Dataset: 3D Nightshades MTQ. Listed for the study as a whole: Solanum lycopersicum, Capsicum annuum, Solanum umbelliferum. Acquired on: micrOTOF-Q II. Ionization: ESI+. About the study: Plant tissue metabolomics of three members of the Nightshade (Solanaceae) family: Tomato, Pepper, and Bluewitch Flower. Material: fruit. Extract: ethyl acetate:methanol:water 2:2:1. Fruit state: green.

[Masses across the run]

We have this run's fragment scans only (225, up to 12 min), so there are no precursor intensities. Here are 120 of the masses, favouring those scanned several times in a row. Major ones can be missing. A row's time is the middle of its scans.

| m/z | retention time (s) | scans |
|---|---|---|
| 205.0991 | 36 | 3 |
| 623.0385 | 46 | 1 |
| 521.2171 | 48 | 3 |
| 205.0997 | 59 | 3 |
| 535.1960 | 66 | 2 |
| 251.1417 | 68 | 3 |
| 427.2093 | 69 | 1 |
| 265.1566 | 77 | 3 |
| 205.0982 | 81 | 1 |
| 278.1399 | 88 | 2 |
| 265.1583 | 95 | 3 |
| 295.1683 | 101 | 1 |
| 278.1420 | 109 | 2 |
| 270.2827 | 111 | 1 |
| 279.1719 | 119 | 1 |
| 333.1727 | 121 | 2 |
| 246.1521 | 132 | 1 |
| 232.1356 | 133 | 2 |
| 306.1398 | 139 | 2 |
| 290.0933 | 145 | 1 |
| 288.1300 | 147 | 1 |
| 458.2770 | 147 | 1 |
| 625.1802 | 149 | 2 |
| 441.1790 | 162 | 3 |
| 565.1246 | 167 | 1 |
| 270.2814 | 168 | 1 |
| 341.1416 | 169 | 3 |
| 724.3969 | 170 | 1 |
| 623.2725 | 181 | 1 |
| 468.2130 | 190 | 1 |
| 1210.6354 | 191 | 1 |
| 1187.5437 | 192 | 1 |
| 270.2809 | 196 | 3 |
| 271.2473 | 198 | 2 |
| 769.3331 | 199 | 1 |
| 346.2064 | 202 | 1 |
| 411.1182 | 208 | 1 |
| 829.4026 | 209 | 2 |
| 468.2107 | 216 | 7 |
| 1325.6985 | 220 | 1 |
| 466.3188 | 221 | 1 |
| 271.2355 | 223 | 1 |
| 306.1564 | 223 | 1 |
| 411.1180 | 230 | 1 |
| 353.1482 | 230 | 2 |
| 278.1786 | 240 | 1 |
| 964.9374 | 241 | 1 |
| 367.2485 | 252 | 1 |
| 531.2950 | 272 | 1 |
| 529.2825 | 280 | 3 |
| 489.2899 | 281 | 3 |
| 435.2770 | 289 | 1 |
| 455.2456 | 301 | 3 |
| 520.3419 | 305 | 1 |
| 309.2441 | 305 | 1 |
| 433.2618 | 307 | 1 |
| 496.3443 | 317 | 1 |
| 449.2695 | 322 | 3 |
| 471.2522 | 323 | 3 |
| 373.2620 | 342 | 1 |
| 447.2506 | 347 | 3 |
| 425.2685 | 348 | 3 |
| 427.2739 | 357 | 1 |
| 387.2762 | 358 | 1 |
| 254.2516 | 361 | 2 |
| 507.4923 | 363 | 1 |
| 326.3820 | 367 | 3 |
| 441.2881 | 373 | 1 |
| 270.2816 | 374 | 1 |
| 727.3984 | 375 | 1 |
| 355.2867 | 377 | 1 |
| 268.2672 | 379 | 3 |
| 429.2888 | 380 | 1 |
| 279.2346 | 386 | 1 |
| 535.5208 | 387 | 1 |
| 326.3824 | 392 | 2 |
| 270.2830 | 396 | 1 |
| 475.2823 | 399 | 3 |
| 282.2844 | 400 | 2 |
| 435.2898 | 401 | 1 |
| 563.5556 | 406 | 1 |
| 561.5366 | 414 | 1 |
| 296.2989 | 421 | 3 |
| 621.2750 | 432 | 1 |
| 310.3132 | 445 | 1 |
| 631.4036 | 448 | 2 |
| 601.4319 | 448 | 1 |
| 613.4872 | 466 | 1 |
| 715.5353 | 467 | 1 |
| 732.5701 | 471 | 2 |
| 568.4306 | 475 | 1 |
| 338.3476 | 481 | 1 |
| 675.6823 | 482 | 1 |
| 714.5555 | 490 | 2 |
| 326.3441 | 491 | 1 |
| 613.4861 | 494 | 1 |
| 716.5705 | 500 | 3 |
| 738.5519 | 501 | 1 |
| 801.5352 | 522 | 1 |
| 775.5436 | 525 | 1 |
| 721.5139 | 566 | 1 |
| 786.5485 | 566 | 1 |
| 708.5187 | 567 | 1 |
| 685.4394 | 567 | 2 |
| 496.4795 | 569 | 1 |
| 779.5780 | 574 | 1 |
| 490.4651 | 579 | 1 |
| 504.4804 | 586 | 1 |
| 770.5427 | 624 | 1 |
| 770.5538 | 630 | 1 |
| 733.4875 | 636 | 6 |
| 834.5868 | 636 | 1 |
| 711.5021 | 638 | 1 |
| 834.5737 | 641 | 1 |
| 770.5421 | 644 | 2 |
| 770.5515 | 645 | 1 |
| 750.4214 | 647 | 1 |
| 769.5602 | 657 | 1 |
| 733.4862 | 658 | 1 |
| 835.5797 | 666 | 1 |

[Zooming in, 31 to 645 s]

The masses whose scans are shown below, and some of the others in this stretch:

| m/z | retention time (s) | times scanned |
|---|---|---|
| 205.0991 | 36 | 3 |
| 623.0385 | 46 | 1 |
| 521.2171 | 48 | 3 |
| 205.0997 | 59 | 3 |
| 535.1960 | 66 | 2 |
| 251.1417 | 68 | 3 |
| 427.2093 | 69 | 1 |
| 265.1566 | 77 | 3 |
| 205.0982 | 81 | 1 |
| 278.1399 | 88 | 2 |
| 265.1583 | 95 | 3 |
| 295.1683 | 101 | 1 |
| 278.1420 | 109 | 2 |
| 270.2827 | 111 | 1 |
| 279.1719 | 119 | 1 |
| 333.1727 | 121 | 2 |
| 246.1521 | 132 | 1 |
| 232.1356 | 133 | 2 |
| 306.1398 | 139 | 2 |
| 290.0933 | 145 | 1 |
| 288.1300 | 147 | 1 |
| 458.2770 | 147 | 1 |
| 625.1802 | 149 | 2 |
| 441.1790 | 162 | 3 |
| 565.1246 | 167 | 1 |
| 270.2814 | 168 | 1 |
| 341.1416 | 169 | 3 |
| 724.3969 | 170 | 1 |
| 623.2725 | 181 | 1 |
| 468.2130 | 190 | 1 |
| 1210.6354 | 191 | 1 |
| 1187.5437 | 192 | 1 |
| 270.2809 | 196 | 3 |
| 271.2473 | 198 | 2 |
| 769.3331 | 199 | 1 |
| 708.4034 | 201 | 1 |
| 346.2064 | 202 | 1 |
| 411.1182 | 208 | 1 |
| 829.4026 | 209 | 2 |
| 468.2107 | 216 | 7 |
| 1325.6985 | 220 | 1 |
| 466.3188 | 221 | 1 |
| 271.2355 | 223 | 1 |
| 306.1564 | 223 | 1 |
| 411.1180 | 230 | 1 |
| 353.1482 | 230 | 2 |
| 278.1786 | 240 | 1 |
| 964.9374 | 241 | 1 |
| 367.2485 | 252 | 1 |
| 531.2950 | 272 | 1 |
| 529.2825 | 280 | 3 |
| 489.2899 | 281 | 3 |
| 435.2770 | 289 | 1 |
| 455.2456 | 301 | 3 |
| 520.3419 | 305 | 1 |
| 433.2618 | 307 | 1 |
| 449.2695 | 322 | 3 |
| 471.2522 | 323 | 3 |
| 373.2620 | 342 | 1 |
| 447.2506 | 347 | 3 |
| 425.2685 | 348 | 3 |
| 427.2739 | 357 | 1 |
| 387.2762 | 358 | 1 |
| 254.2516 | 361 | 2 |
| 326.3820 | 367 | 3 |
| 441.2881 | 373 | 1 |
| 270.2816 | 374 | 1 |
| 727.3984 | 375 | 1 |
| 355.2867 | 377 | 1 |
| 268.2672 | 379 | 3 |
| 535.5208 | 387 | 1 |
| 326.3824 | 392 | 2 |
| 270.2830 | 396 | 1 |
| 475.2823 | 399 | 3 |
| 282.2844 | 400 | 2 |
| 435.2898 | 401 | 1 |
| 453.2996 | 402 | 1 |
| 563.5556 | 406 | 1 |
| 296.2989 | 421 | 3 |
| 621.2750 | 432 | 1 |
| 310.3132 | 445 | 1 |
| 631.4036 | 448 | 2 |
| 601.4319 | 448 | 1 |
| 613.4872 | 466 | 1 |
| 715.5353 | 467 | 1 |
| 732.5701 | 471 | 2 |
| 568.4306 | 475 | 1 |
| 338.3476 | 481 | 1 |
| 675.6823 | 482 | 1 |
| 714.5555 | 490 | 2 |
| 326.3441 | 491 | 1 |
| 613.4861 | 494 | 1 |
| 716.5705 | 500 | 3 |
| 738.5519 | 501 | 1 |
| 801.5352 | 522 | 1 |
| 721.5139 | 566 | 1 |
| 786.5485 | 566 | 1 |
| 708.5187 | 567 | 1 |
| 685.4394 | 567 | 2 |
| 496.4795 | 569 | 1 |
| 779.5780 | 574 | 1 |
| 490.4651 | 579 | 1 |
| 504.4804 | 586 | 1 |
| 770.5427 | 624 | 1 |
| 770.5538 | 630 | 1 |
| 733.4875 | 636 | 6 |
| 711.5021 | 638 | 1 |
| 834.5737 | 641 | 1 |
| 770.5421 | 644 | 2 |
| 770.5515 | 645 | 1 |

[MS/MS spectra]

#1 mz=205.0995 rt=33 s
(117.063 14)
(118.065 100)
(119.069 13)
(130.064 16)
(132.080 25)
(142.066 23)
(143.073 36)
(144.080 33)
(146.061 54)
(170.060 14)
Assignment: Likely Tryptophan, NC(Cc1c[nH]c2ccccc12)C(=O)O (C11H12N2O2, [M+H]+). (p = 0.72).
Peak formulas, by exact mass: 170.060 C11H8NO+ loss of H2O + NH3 | 146.061 C9H8NO+ loss of C2H5NO | 144.080 C10H10N+ loss of CH3NO2 | 142.066 C10H8N+ loss of CH5NO2 | 132.080 C9H10N+ from *Cc1c[nH]c2ccccc12 | 130.064 C9H8N+ indolylmethyl (quinolinium) | 118.065 C8H8N+ from *c1c[nH]c2ccccc12
Structure candidates for C11H12N2O2 [M+H]+, most likely first: Tryptophan, NC(Cc1c[nH]c2ccccc12)C(=O)O (0.72) | not listed (0.28)

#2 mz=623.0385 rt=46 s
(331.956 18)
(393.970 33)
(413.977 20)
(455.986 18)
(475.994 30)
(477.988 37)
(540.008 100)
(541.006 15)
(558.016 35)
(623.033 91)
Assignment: Likely inorganic or metal-containing ion. A better scan would help confirm this. (p = 0.78)

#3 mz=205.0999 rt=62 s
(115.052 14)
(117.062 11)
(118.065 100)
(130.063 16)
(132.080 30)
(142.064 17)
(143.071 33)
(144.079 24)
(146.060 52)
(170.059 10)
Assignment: Likely Tryptophan, NC(Cc1c[nH]c2ccccc12)C(=O)O (C11H12N2O2, [M+H]+). (p = 0.72).
Peak formulas, by exact mass: 170.059 C11H8NO+ loss of H2O + NH3 | 146.060 C9H8NO+ loss of C2H5NO | 144.079 C10H10N+ loss of CH3NO2 | 142.064 C10H8N+ loss of CH5NO2 | 132.080 C9H10N+ from *Cc1c[nH]c2ccccc12 | 130.063 C9H8N+ indolylmethyl (quinolinium) | 118.065 C8H8N+ from *c1c[nH]c2ccccc12 | 115.052 C9H7+ loss of C2H6N2O2
Structure candidates for C11H12N2O2 [M+H]+, most likely first: Tryptophan, NC(Cc1c[nH]c2ccccc12)C(=O)O (0.72) | not listed (0.28)

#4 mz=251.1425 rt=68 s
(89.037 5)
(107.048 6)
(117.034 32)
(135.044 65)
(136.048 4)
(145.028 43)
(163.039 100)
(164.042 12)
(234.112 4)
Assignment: Likely Caffeoyl putrescin, NCCCCNC(=O)C=Cc1ccc(O)c(O)c1 (C13H18N2O3, [M+H]+). (p = 0.88).
Peak formulas, by exact mass: 163.039 C9H7O3+ caffeoyl acylium | 135.044 C8H7O2+ from *C=Cc1ccc(O)c(O)c1 | 117.034 C8H5O+ | 107.048 C7H7O+ | 89.037 C7H5+
Structure candidates for C13H18N2O3 [M+H]+, most likely first: Caffeoyl putrescin, NCCCCNC(=O)C=Cc1ccc(O)c(O)c1 (0.88) | not listed (0.12)

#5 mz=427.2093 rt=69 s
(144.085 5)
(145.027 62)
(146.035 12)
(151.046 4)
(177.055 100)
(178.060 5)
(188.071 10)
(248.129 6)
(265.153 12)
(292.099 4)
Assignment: Likely formula C20H30N2O8 ([M+H]+, ion C20H31N2O8+). (p = 0.90).
Peak formulas, by exact mass: 265.153 C14H21N2O3+ | 248.129 C14H18NO3+ | 188.071 C11H10NO2+ | 177.055 C10H9O3+ | 145.027 C9H5O2+
Structure candidates for C20H30N2O8 [M+H]+, most likely first: COc1cc(C=CC(=O)NCCCCNCC(=O)C(O)C(O)C(O)CO)ccc1O (in silico) (0.21) | not listed (0.79)

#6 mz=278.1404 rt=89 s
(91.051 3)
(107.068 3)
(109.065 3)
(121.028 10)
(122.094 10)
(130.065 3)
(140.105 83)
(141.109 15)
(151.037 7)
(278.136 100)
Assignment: Likely formula C15H19NO4 ([M+H]+, ion C15H20NO4+). (p = 0.97).
Peak formulas, by exact mass: 278.136 precursor | 140.105 C8H14NO+ | 130.065 C9H8N+ | 121.028 C7H5O2+

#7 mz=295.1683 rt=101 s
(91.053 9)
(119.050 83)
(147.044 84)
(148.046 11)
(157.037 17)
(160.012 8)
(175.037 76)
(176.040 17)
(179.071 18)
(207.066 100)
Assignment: Likely Sinapoylputrescine, COc1cc(C=CC(=O)NCCCCN)cc(OC)c1O (C15H22N2O4, [M+H]+). (p = 0.76).
Peak formulas, by exact mass: 207.066 C11H11O4+ from *C(=O)C=Cc1cc(OC)c(O)c(OC)c1 | 179.071 C10H11O3+ from *C=Cc1cc(OC)c(O)c(OC)c1 | 147.044 C9H7O2+ coumaroyl acylium | 119.050 C8H7O+ | 91.053 C7H7+ benzyl/tropylium
Structure candidates for C15H22N2O4 [M+H]+, most likely first: Sinapoylputrescine, COc1cc(C=CC(=O)NCCCCN)cc(OC)c1O (0.76) | not listed (0.24)

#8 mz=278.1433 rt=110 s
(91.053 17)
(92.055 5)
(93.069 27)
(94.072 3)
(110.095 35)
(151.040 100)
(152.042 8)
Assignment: Tentatively Convolidine, COc1cc(C(=O)OC2CC3CCC(C2)N3)ccc1O (C15H19NO4, [M+H]+). (p = 0.59).
Peak formulas, by exact mass: 151.040 C8H7O3+ | 110.095 C7H12N+ | 93.069 C7H9+ | 91.053 C7H7+
Structure candidates for C15H19NO4 [M+H]+, most likely first: Convolidine, COc1cc(C(=O)OC2CC3CCC(C2)N3)ccc1O (0.59) | not listed (0.41)

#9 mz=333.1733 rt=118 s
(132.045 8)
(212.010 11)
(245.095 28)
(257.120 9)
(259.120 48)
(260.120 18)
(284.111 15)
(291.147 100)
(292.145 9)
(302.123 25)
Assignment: Likely metal adduct ion. (p = 0.52)

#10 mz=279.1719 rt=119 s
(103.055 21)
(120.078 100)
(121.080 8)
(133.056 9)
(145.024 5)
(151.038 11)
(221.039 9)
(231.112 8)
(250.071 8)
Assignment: [M+H]+ of C15H22N2O3; a weak lead is 2-[[(2S)-2-amino-3-phenylpropanoyl]amino]hexanoic acid, CCCCC(NC(=O)C(N)Cc1ccccc1)C(=O)O or something close to it. (p = 0.52).
Peak formulas, by exact mass: 231.112 C13H15N2O2+ | 151.038 C8H7O3+ | 103.055 C8H7+

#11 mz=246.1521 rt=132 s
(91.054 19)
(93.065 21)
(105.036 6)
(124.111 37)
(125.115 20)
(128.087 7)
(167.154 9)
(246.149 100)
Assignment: Tentative composition C15H20NO2+. A better scan would help confirm this.

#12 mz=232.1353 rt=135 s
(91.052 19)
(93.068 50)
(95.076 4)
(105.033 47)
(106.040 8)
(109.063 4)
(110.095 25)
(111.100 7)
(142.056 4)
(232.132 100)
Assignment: Likely formula C14H17NO2 ([M+H]+, ion C14H18NO2+). A better scan would help confirm this. (p = 0.75).
Peak formulas, by exact mass: 232.132 precursor | 110.095 C7H12N+ | 105.033 C7H5O+
Structure candidates for C14H17NO2 [M+H]+, most likely first: [(1R,5S)-8-azabicyclo[3.2.1]octan-3-yl] benzoate, O=C(OC1CC2CCC(C1)N2)c1ccccc1 (0.49) | not listed (0.51)

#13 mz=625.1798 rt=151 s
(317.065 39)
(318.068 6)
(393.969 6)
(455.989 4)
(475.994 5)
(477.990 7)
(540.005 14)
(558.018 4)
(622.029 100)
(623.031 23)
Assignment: Ion formula C28H33O16+; adduct and structure open. Much of the strong signal is not assigned to this ion.

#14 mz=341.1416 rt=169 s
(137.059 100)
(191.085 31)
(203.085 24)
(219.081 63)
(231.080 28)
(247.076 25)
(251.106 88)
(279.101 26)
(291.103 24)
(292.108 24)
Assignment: Ion formula C20H21O5+; adduct and structure open. A better scan would help confirm this. (p = 0.92).
Peak formulas, by exact mass: 291.103 C19H15O3+ | 279.101 C18H15O3+ loss of C2H6O2 | 251.106 C17H15O2+ loss of C3H6O3 | 247.076 C17H11O2+ | 231.080 C17H11O+ | 219.081 C16H11O+ | 203.085 C16H11+ | 191.085 C15H11+ | 137.059 C8H9O2+
Structure candidates for C20H22O6 [M+H-H2O]+, most likely first: Dehydrodiconiferyl alcohol, COc1cc(C2Oc3c(OC)cc(C=CCO)cc3C2CO)ccc1O (0.08) | COc1cc(C2Oc3cc(C=CCO)cc(OC)c3C2CO)ccc1O (0.03) | not listed (0.89)

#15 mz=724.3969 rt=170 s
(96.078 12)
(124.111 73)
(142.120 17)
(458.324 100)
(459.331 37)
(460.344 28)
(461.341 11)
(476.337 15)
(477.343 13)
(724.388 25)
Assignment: Tentative composition C37H58NO13+. (p = 0.58).
Peak formulas, by exact mass: 724.388 precursor | 477.343 C25H49O8+ | 476.337 C28H46NO5+ | 461.341 C32H45O2+ | 460.344 C28H46NO4+ | 458.324 C28H44NO4+ | 124.111 C8H14N+

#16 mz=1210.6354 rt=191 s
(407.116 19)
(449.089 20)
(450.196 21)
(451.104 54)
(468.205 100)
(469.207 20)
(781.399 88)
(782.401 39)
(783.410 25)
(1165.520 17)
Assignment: Tentative composition C57H96NO26+. (p = 0.54)

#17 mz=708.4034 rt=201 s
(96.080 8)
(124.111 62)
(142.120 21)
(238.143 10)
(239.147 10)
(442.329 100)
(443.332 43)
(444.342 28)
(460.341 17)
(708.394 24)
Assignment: Tentative composition C37H58NO12+. (p = 0.54).
Peak formulas, by exact mass: 708.394 precursor | 460.341 C28H46NO4+ | 239.147 C10H23O6+ | 238.143 C13H20NO3+ | 124.111 C8H14N+ | 96.080 C6H10N+

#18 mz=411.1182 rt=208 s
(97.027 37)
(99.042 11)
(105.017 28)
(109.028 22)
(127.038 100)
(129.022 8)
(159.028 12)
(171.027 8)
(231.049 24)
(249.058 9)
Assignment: Tentative composition C15H23O13+. (p = 0.80).
Peak formulas, by exact mass: 231.049 C9H11O7+ | 171.027 C7H7O5+ | 159.028 C6H7O5+ | 127.038 C6H7O3+ | 109.028 C6H5O2+ | 105.017 C3H5O4+ | 99.042 C5H7O2+ | 97.027 C5H5O2+
Structure candidates for C15H24O14 [M+H-H2O]+, most likely first: O=C(O)CC(=O)OCC1OC(OC2C(CO)OC(O)C(O)C2O)C(O)C(O)C1O (in silico) (0.11) | O=C(O)CC(=O)OCC1OC(OCC2OC(O)C(O)C(O)C2O)C(O)C(O)C1O (in silico) (0.06) | not listed (0.83)

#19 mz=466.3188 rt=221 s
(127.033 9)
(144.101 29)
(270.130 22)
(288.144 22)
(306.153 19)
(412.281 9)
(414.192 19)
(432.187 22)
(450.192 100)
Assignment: Tentative composition C26H44NO6+. A better scan would help confirm this. Much of the strong signal is not assigned to this ion.

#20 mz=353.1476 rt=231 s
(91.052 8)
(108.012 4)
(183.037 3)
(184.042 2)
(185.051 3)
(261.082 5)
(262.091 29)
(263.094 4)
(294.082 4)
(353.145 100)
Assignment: [M]+ of C25H22P: Benzyltriphenylphosphonium, c1ccc(C[P+](c2ccccc2)(c2ccccc2)c2ccccc2)cc1. (p = 0.91).
Peak formulas, by exact mass: 353.145 precursor | 261.082 C18H14P+ loss of C7H8 | 185.051 C12H10P+ | 183.037 C12H8P+
Structure candidates for C25H22P [M]+, most likely first: Benzyltriphenylphosphonium, c1ccc(C[P+](c2ccccc2)(c2ccccc2)c2ccccc2)cc1 (0.91) | not listed (0.09)

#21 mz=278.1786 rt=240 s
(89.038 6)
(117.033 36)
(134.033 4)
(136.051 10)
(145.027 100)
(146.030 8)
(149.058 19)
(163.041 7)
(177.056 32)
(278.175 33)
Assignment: Tentative composition C16H24NO3+. (p = 0.52).
Peak formulas, by exact mass: 278.175 precursor | 177.056 C10H9O3+ | 145.027 C9H5O2+ | 117.033 C8H5O+ | 89.038 C7H5+

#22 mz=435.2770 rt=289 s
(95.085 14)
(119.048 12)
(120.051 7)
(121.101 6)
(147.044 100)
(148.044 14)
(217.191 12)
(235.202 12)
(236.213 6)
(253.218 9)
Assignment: Likely formula C25H38O6 ([M+H]+, ion C25H39O6+). (p = 0.94).
Peak formulas, by exact mass: 253.218 C16H29O2+ | 147.044 C9H7O2+ | 121.101 C9H13+ | 119.048 C8H7O+ | 95.085 C7H11+

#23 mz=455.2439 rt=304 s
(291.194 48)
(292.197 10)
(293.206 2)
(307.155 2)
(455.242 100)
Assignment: Likely formula C25H36O6 ([M+Na]+, ion C25H36NaO6+). This ion alone may not settle the call. (p = 0.78).
Peak formulas, by exact mass: 455.242 precursor | 293.206 C16H30NaO3+

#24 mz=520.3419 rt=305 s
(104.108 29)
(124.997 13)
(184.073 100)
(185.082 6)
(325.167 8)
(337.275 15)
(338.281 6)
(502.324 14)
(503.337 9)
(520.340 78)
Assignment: Likely formula C26H50NO7P ([M+H]+, ion C26H51NO7P+). (p = 0.95).
Peak formulas, by exact mass: 520.340 precursor | 502.324 C26H49NO6P+ loss of H2O | 337.275 C21H37O3+ | 185.082 C9H13O4+ | 184.073 C5H15NO4P+ | 104.108 C5H14NO+

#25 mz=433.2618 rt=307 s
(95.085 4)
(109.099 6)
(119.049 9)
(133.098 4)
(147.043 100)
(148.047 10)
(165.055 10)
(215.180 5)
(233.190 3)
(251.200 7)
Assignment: Likely formula C25H36O6 ([M+H]+, ion C25H37O6+). (p = 0.87).
Peak formulas, by exact mass: 251.200 C16H27O2+ | 215.180 C16H23+ | 165.055 C9H9O3+ | 147.043 C9H7O2+ | 119.049 C8H7O+ | 109.099 C8H13+ | 95.085 C7H11+

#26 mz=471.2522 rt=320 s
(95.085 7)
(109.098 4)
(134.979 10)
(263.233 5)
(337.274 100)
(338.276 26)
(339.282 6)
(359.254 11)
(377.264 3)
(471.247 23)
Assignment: Likely formula C22H41O7P ([M+Na]+, ion C22H41NaO7P+). (p = 0.88).
Peak formulas, by exact mass: 471.247 precursor | 359.254 C21H36NaO3+ | 263.233 C16H32NaO+
Structure candidates for C22H41O7P [M+Na]+, most likely first: CCCCCC=CCC=CCCCCCCCC(=O)OCC(O)COP(=O)(O)OC (0.48) | CCCCCC=CCC=CCCCCCCCC(=O)OC(CO)COP(=O)(O)OC (in silico) (0.06) | not listed (0.46)

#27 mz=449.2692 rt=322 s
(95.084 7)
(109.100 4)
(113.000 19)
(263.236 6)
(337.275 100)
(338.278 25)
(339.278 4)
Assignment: Appears at about the same time as scan 26, and the two masses fit one molecule, C22H41O7P, as [M+Na]+ there and [M+H]+ here. [M+H]+ of C22H41O7P; a weak lead is CCCCCC=CCC=CCCCCCCCC(=O)OCC(O)COP(=O)(O)OC or something close to it. (p = 0.60).
Peak formulas, by exact mass: 337.275 C21H37O3+ | 263.236 C18H31O+ | 113.000 CH6O4P+ | 109.100 C8H13+ | 95.084 C7H11+

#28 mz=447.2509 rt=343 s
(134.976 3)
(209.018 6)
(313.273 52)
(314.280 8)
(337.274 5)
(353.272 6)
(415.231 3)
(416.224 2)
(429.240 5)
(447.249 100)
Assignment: [M+Na]+ of C20H41O7P; a weak lead is CCCCCCCCCCCCCCCC(=O)OCC(O)COP(=O)(O)OC or something close to it. (p = 0.67).
Peak formulas, by exact mass: 447.249 precursor | 429.240 C20H39NaO6P+ loss of H2O | 337.274 C19H38NaO3+ | 313.273 C19H37O3+

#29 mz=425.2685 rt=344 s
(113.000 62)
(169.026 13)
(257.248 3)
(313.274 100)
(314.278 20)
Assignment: Elutes with scan 28, and together they fit one molecule, C20H41O7P, as [M+Na]+ there and [M+H]+ here. [M+H]+ of C20H41O7P; a weak lead is CCCCCCCCCCCCCCCC(=O)OCC(O)COP(=O)(O)OC or something close to it. (p = 0.60).
Peak formulas, by exact mass: 313.274 C19H37O3+ | 169.026 C4H10O5P+ | 113.000 CH6O4P+

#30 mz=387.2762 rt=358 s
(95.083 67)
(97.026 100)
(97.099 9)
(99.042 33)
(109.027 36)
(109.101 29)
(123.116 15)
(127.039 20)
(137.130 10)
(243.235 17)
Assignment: Ion formula C21H39O6+; adduct and structure open. Much of the strong signal is not assigned to this ion.

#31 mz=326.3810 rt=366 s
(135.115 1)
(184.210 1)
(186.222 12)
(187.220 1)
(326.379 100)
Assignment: Likely Didecyl-dimethylammonium, CCCCCCCCCC[N+](C)(C)CCCCCCCCCC or a close isomer (C22H48N, [M]+). A better scan would help confirm this. (p = 0.77).
Peak formulas, by exact mass: 326.379 precursor | 186.222 C12H28N+

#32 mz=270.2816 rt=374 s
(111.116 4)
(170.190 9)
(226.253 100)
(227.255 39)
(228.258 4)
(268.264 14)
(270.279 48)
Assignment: Tentative composition C17H36NO+. (p = 0.69).
Peak formulas, by exact mass: 270.279 precursor | 226.253 C15H32N+ loss of C2H4O | 170.190 C11H24N+ | 111.116 C8H15+

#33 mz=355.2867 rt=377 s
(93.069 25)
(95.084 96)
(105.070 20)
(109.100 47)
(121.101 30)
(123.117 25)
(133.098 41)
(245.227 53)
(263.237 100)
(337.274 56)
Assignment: Likely formula C21H38O4 ([M+H]+, ion C21H39O4+). (p = 0.93).
Peak formulas, by exact mass: 337.274 C21H37O3+ loss of H2O | 263.237 C18H31O+ loss of C3H8O3 | 245.227 C18H29+ | 123.117 C9H15+ | 121.101 C9H13+ | 109.100 C8H13+ | 105.070 C8H9+ | 93.069 C7H9+

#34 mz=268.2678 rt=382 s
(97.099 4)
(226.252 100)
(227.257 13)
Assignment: Likely formula C17H33NO ([M+H]+, ion C17H34NO+). (p = 0.72).
Peak formulas, by exact mass: 226.252 C15H32N+ loss of C2H2O

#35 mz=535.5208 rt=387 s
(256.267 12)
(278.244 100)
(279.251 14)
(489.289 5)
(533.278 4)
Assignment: Ion formula C34H67N2O2+; adduct and structure open. A better scan would help confirm this. Much of the strong signal is not assigned to this ion.

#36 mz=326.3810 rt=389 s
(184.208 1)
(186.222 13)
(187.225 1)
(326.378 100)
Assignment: [M]+ of C22H48N; a weak lead is Didecyl-dimethylammonium, CCCCCCCCCC[N+](C)(C)CCCCCCCCCC or something close to it. A better scan would help confirm this. (p = 0.54).
Peak formulas, by exact mass: 326.378 precursor | 186.222 C12H28N+ | 184.208 C12H26N+
Structure candidates for C22H48N [M]+, most likely first: Didecyl-dimethylammonium, CCCCCCCCCC[N+](C)(C)CCCCCCCCCC (0.31) | not listed (0.69)

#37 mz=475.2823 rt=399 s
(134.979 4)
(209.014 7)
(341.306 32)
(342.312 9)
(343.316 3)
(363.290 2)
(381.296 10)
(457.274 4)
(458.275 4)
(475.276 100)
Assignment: Likely formula C22H45O7P ([M+Na]+, ion C22H45NaO7P+). (p = 0.78).
Peak formulas, by exact mass: 475.276 precursor | 457.274 C22H43NaO6P+ loss of H2O | 381.296 C21H42NaO4+ loss of CH3O3P | 363.290 C21H40NaO3+ | 341.306 C21H41O3+
Structure candidates for C22H45O7P [M+Na]+, most likely first: CCCCCCCCCCCCCCCCCC(=O)OCC(O)COP(=O)(O)OC (0.46) | CCCCCCCCCCCCCCCCCC(=O)OC(CO)COP(=O)(O)OC (in silico) (0.03) | not listed (0.51)

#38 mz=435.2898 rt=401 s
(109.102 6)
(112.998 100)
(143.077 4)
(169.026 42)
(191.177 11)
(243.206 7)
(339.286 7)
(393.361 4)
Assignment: Tentative composition C22H44O6P+. This ion alone may not settle the call. (p = 0.84).
Peak formulas, by exact mass: 339.286 C21H39O3+ loss of CH5O3P | 191.177 C14H23+ | 169.026 C4H10O5P+ | 112.998 CH6O4P+ | 109.102 C8H13+

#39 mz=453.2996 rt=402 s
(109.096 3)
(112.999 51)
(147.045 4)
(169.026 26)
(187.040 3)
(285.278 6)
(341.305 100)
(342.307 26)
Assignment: Appears at about the same time as scan 37, and together they fit one molecule, C22H45O7P, as [M+Na]+ there and [M+H]+ here. [M+H]+ of C22H45O7P; a weak lead is CCCCCCCCCCCCCCCCCC(=O)OCC(O)COP(=O)(O)OC or something close to it. (p = 0.66).
Peak formulas, by exact mass: 341.305 C21H41O3+ | 285.278 C18H37O2+ | 169.026 C4H10O5P+ | 147.045 C9H7O2+ | 112.999 CH6O4P+

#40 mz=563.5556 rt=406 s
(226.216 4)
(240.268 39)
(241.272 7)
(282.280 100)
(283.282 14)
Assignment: Ion formula C36H71N2O2+; adduct and structure open. (p = 0.98).
Peak formulas, by exact mass: 282.280 C18H36NO+ | 240.268 C16H34N+

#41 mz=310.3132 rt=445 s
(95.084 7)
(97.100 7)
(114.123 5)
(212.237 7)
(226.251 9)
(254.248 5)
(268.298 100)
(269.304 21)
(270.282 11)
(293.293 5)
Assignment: Tentative composition C20H40NO+. (p = 0.78).
Peak formulas, by exact mass: 270.282 C17H36NO+ loss of C3H4 | 268.298 C18H38N+ loss of C2H2O | 254.248 C16H32NO+ loss of C4H8 | 226.251 C15H32N+ loss of C5H8O | 212.237 C14H30N+ loss of C6H10O | 97.100 C7H13+ | 95.084 C7H11+

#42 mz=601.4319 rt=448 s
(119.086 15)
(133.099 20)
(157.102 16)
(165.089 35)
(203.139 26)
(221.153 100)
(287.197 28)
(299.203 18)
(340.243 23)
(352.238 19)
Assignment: Tentative composition C40H57O4+. (p = 0.71).
Peak formulas, by exact mass: 299.203 C20H27O2+ | 221.153 C14H21O2+ | 157.102 C12H13+ | 119.086 C9H11+

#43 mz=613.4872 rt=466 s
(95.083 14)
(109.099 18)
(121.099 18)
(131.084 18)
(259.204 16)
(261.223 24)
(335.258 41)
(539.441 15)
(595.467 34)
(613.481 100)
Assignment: Likely formula C39H64O5 ([M+H]+, ion C39H65O5+). (p = 0.95). Likely class: Glycerolipids.
Peak formulas, by exact mass: 613.481 precursor | 595.467 C39H63O4+ loss of H2O | 539.441 C36H59O3+ loss of C3H6O2 | 335.258 C21H35O3+ | 261.223 C18H29O+ | 259.204 C18H27O+ | 131.084 C10H11+ | 121.099 C9H13+

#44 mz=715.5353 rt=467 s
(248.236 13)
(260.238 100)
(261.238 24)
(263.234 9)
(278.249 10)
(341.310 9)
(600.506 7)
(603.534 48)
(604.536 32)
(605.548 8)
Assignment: Ion formula C40H75O10+; adduct and structure open. This ion alone may not settle the call. (p = 0.93).
Peak formulas, by exact mass: 603.534 C39H71O4+ | 263.234 C18H31O+

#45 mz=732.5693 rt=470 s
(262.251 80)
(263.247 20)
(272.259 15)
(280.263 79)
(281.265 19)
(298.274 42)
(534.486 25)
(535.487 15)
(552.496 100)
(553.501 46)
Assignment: Likely formula C40H77NO10 ([M+H]+, ion C40H78NO10+). (p = 0.96). Likely class: Sphingolipids.
Peak formulas, by exact mass: 552.496 C34H66NO4+ | 535.487 C38H63O+ | 534.486 C34H64NO3+ | 298.274 C18H36NO2+ | 280.263 C18H34NO+ | 272.259 C16H34NO2+ | 262.251 C18H32N+

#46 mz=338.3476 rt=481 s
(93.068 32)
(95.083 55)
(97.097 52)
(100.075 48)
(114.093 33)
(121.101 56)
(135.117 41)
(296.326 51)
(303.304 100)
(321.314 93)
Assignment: Tentatively the lipid FA 22:1 amide (C22H43NO, [M+H]+). (p = 0.59).
Peak formulas, by exact mass: 321.314 C22H41O+ loss of NH3 | 303.304 C22H39+ loss of H2O + NH3 | 135.117 C10H15+ | 121.101 C9H13+ | 114.093 C6H12NO+ | 100.075 C5H10NO+ | 93.068 C7H9+

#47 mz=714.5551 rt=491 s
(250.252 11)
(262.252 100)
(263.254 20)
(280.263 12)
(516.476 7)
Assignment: Tentatively the lipid HexCer 34:2;O3 (C40H75NO9, [M+H]+). (p = 0.52).
Peak formulas, by exact mass: 516.476 C34H62NO2+ | 280.263 C18H34NO+ | 262.252 C18H32N+ | 250.252 C17H32N+

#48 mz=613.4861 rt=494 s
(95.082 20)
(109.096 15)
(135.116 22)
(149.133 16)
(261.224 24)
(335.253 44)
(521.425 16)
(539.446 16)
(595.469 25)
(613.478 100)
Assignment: Tentative composition C39H65O5+. (p = 0.76).
Peak formulas, by exact mass: 613.478 precursor | 595.469 C39H63O4+ loss of H2O | 539.446 C36H59O3+ loss of C3H6O2 | 521.425 C32H57O5+ loss of C7H8 | 261.224 C18H29O+ | 149.133 C11H17+ | 135.116 C10H15+

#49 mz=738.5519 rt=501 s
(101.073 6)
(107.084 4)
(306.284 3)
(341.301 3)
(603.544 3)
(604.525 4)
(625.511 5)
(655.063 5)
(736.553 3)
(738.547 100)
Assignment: Tentative composition C40H77NNaO9+. This ion alone may not settle the call.

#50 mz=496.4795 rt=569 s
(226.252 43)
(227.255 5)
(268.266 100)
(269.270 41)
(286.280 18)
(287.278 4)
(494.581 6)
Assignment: Likely formula C31H61NO3 ([M+H]+, ion C31H62NO3+). (p = 0.75).
Peak formulas, by exact mass: 268.266 C17H34NO+ | 226.252 C15H32N+

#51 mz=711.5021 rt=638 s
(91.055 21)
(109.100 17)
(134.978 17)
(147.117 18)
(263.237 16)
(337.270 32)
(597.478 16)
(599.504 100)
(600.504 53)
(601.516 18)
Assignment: [M+H]+ of C40H71O8P; a weak lead is CCCCC=CCCCCCCCC(=O)OCC(COP(=O)(O)OC)OC(=O)CCCCCCCCC=CCC=CCC=CCCCCC or something close to it. (p = 0.50).
Peak formulas, by exact mass: 599.504 C39H67O4+ | 263.237 C18H31O+ | 147.117 C11H15+ | 109.100 C8H13+ | 91.055 C7H7+

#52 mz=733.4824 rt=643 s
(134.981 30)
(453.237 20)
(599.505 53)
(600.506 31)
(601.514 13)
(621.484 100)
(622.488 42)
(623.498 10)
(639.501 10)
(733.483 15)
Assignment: Appears at about the same time as scan 51, and the two masses fit one molecule, C40H71O8P, as [M+H]+ there and [M+Na]+ here. That would make the ion C40H71NaO8P+.
Peak formulas, by exact mass: 733.483 precursor | 639.501 C39H68NaO5+ loss of CH3O3P | 134.981 CH5NaO4P+

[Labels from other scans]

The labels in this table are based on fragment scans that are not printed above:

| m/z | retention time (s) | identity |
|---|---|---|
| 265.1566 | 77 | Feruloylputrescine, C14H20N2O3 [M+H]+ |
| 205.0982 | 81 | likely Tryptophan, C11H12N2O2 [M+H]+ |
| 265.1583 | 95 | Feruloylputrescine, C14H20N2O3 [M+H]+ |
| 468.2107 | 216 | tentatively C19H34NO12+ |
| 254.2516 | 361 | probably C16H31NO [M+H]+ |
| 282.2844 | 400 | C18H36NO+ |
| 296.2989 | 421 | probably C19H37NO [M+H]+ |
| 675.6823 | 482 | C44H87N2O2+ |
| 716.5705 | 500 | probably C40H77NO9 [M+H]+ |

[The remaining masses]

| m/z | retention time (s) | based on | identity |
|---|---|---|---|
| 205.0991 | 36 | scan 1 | likely Tryptophan, C11H12N2O2 [M+H]+ |
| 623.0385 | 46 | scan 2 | probably an inorganic or metal-containing ion |
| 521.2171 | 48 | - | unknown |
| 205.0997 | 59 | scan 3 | likely Tryptophan, C11H12N2O2 [M+H]+ |
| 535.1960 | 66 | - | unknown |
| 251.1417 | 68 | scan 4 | likely Caffeoyl putrescin, C13H18N2O3 [M+H]+ |
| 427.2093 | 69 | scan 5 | probably C20H30N2O8 [M+H]+ |
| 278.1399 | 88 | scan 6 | probably C15H19NO4 [M+H]+ |
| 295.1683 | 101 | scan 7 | likely Sinapoylputrescine, C15H22N2O4 [M+H]+ |
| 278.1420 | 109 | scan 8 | tentatively Convolidine, C15H19NO4 [M+H]+ |
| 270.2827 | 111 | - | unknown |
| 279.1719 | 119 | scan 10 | tentatively 2-[[(2S)-2-amino-3-phenylpropanoyl]amino]hexanoic acid or an isomer, C15H22N2O3 [M+H]+ |
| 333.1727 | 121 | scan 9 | probably a metal adduct ion |
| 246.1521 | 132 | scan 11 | tentatively C15H20NO2+ |
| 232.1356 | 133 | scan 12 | probably C14H17NO2 [M+H]+ |
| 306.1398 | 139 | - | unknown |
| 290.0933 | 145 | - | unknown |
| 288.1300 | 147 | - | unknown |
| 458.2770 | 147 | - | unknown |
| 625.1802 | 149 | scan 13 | probably C28H33O16+ (the spectrum may be mixed) |
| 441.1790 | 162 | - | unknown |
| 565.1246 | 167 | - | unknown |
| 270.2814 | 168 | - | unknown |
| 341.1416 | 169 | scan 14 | probably C20H21O5+ |
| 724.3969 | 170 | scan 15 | tentatively C37H58NO13+ |
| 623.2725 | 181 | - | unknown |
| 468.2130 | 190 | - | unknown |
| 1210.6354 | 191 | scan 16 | tentatively C57H96NO26+ |
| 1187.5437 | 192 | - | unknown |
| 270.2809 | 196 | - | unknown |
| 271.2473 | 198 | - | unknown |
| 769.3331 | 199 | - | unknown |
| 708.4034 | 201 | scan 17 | tentatively C37H58NO12+ |
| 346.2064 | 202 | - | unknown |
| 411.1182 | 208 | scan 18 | tentatively C15H23O13+ |
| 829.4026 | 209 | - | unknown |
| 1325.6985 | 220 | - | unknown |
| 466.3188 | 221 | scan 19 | tentatively C26H44NO6+ (the spectrum may be mixed) |
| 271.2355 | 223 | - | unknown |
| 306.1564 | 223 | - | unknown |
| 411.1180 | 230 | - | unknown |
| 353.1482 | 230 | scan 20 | Benzyltriphenylphosphonium, C25H22P [M]+, usually a lab contaminant |
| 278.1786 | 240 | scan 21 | tentatively C16H24NO3+ |
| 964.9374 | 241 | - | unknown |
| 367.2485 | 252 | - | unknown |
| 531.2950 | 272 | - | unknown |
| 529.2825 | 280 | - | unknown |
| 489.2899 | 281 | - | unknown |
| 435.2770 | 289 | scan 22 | probably C25H38O6 [M+H]+ |
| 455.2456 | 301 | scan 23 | probably C25H36O6 [M+Na]+ |
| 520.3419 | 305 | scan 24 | probably C26H50NO7P [M+H]+ |
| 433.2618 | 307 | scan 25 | probably C25H36O6 [M+H]+ |
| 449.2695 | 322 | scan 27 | tentatively CCCCCC=CCC=CCCCCCCCC(=O)OCC(O)COP(=O)(O)OC or an isomer, C22H41O7P [M+H]+ |
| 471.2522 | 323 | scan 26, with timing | probably [M+Na]+ of the molecule that gives 449.2695 (tentatively CCCCCC=CCC=CCCCCCCCC(=O)OCC(O)COP(=O)(O)OC or an isomer) |
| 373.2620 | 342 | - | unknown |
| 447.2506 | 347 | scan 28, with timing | probably [M+Na]+ of the molecule that gives 425.2685 (tentatively CCCCCCCCCCCCCCCC(=O)OCC(O)COP(=O)(O)OC or an isomer) |
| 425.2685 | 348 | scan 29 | tentatively CCCCCCCCCCCCCCCC(=O)OCC(O)COP(=O)(O)OC or an isomer, C20H41O7P [M+H]+ |
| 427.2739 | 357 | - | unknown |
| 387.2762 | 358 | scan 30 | probably C21H39O6+ (the spectrum may be mixed) |
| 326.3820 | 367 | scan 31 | likely Didecyl-dimethylammonium or an isomer, C22H48N [M]+, usually a lab contaminant |
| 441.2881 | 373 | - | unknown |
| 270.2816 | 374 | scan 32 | tentatively C17H36NO+ |
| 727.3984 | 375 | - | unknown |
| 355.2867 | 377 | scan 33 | probably C21H38O4 [M+H]+ |
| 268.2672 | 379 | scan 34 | probably C17H33NO [M+H]+ |
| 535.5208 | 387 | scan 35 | probably C34H67N2O2+ (the spectrum may be mixed) |
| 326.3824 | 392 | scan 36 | tentatively Didecyl-dimethylammonium or an isomer, C22H48N [M]+, usually a lab contaminant |
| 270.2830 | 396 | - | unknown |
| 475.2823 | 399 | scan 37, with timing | probably [M+Na]+ of the molecule that gives 453.2996 (tentatively CCCCCCCCCCCCCCCCCC(=O)OCC(O)COP(=O)(O)OC or an isomer) |
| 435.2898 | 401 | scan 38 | tentatively C22H44O6P+ |
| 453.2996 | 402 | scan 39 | tentatively CCCCCCCCCCCCCCCCCC(=O)OCC(O)COP(=O)(O)OC or an isomer, C22H45O7P [M+H]+ |
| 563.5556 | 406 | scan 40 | C36H71N2O2+ |
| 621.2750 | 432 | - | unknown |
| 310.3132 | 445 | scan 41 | tentatively C20H40NO+ |
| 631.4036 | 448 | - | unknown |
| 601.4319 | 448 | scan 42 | tentatively C40H57O4+ |
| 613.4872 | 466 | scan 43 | probably C39H64O5 [M+H]+ |
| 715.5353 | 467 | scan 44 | probably C40H75O10+ |
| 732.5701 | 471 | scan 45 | probably C40H77NO10 [M+H]+ |
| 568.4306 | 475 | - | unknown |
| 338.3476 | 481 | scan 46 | tentatively FA 22:1 amide, C22H43NO [M+H]+, usually a lab contaminant |
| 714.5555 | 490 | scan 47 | tentatively HexCer 34:2;O3, C40H75NO9 [M+H]+ |
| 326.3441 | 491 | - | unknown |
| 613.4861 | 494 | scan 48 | tentatively C39H65O5+ |
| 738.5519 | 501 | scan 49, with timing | probably [M+Na]+ of the molecule that gives 716.5705 (C40H77NO9) |
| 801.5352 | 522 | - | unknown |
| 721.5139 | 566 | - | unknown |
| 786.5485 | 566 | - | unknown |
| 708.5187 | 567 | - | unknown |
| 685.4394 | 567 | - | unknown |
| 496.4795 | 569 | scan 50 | probably C31H61NO3 [M+H]+ |
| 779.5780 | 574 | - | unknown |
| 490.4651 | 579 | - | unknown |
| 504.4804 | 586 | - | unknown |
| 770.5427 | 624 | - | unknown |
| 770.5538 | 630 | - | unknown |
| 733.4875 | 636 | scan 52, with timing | probably [M+Na]+ of the molecule that gives 711.5021 (C40H71O8P) |
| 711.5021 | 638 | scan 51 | tentatively CCCCC=CCCCCCCCC(=O)OCC(COP(=O)(O)OC)OC(=O)CCCCCCCCC=CCC=CCC=CCCCCC or an isomer, C40H71O8P [M+H]+ |
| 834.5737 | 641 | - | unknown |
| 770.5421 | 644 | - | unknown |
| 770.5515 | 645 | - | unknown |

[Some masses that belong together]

- At 322 s, 2 masses probably come from one molecule, tentatively CCCCCC=CCC=CCCCCCCCC(=O)OCC(O)COP(=O)(O)OC or an isomer (C22H41O7P): 449.2695 [M+H]+ and 471.2522 [M+Na]+.
- At 348 s, 2 masses probably come from one molecule, tentatively CCCCCCCCCCCCCCCC(=O)OCC(O)COP(=O)(O)OC or an isomer (C20H41O7P): 425.2685 [M+H]+ and 447.2506 [M+Na]+.
- At 402 s, 2 masses probably come from one molecule, tentatively CCCCCCCCCCCCCCCCCC(=O)OCC(O)COP(=O)(O)OC or an isomer (C22H45O7P): 453.2996 [M+H]+ and 475.2823 [M+Na]+.
- At 500 s, 2 masses probably come from one molecule, C40H77NO9: 716.5705 [M+H]+ and 738.5519 [M+Na]+.
- At 638 s, 2 masses probably come from one molecule, tentatively CCCCC=CCCCCCCCC(=O)OCC(COP(=O)(O)OC)OC(=O)CCCCCCCCC=CCC=CCC=CCCCCC or an isomer (C40H71O8P): 711.5021 [M+H]+ and 733.4875 [M+Na]+.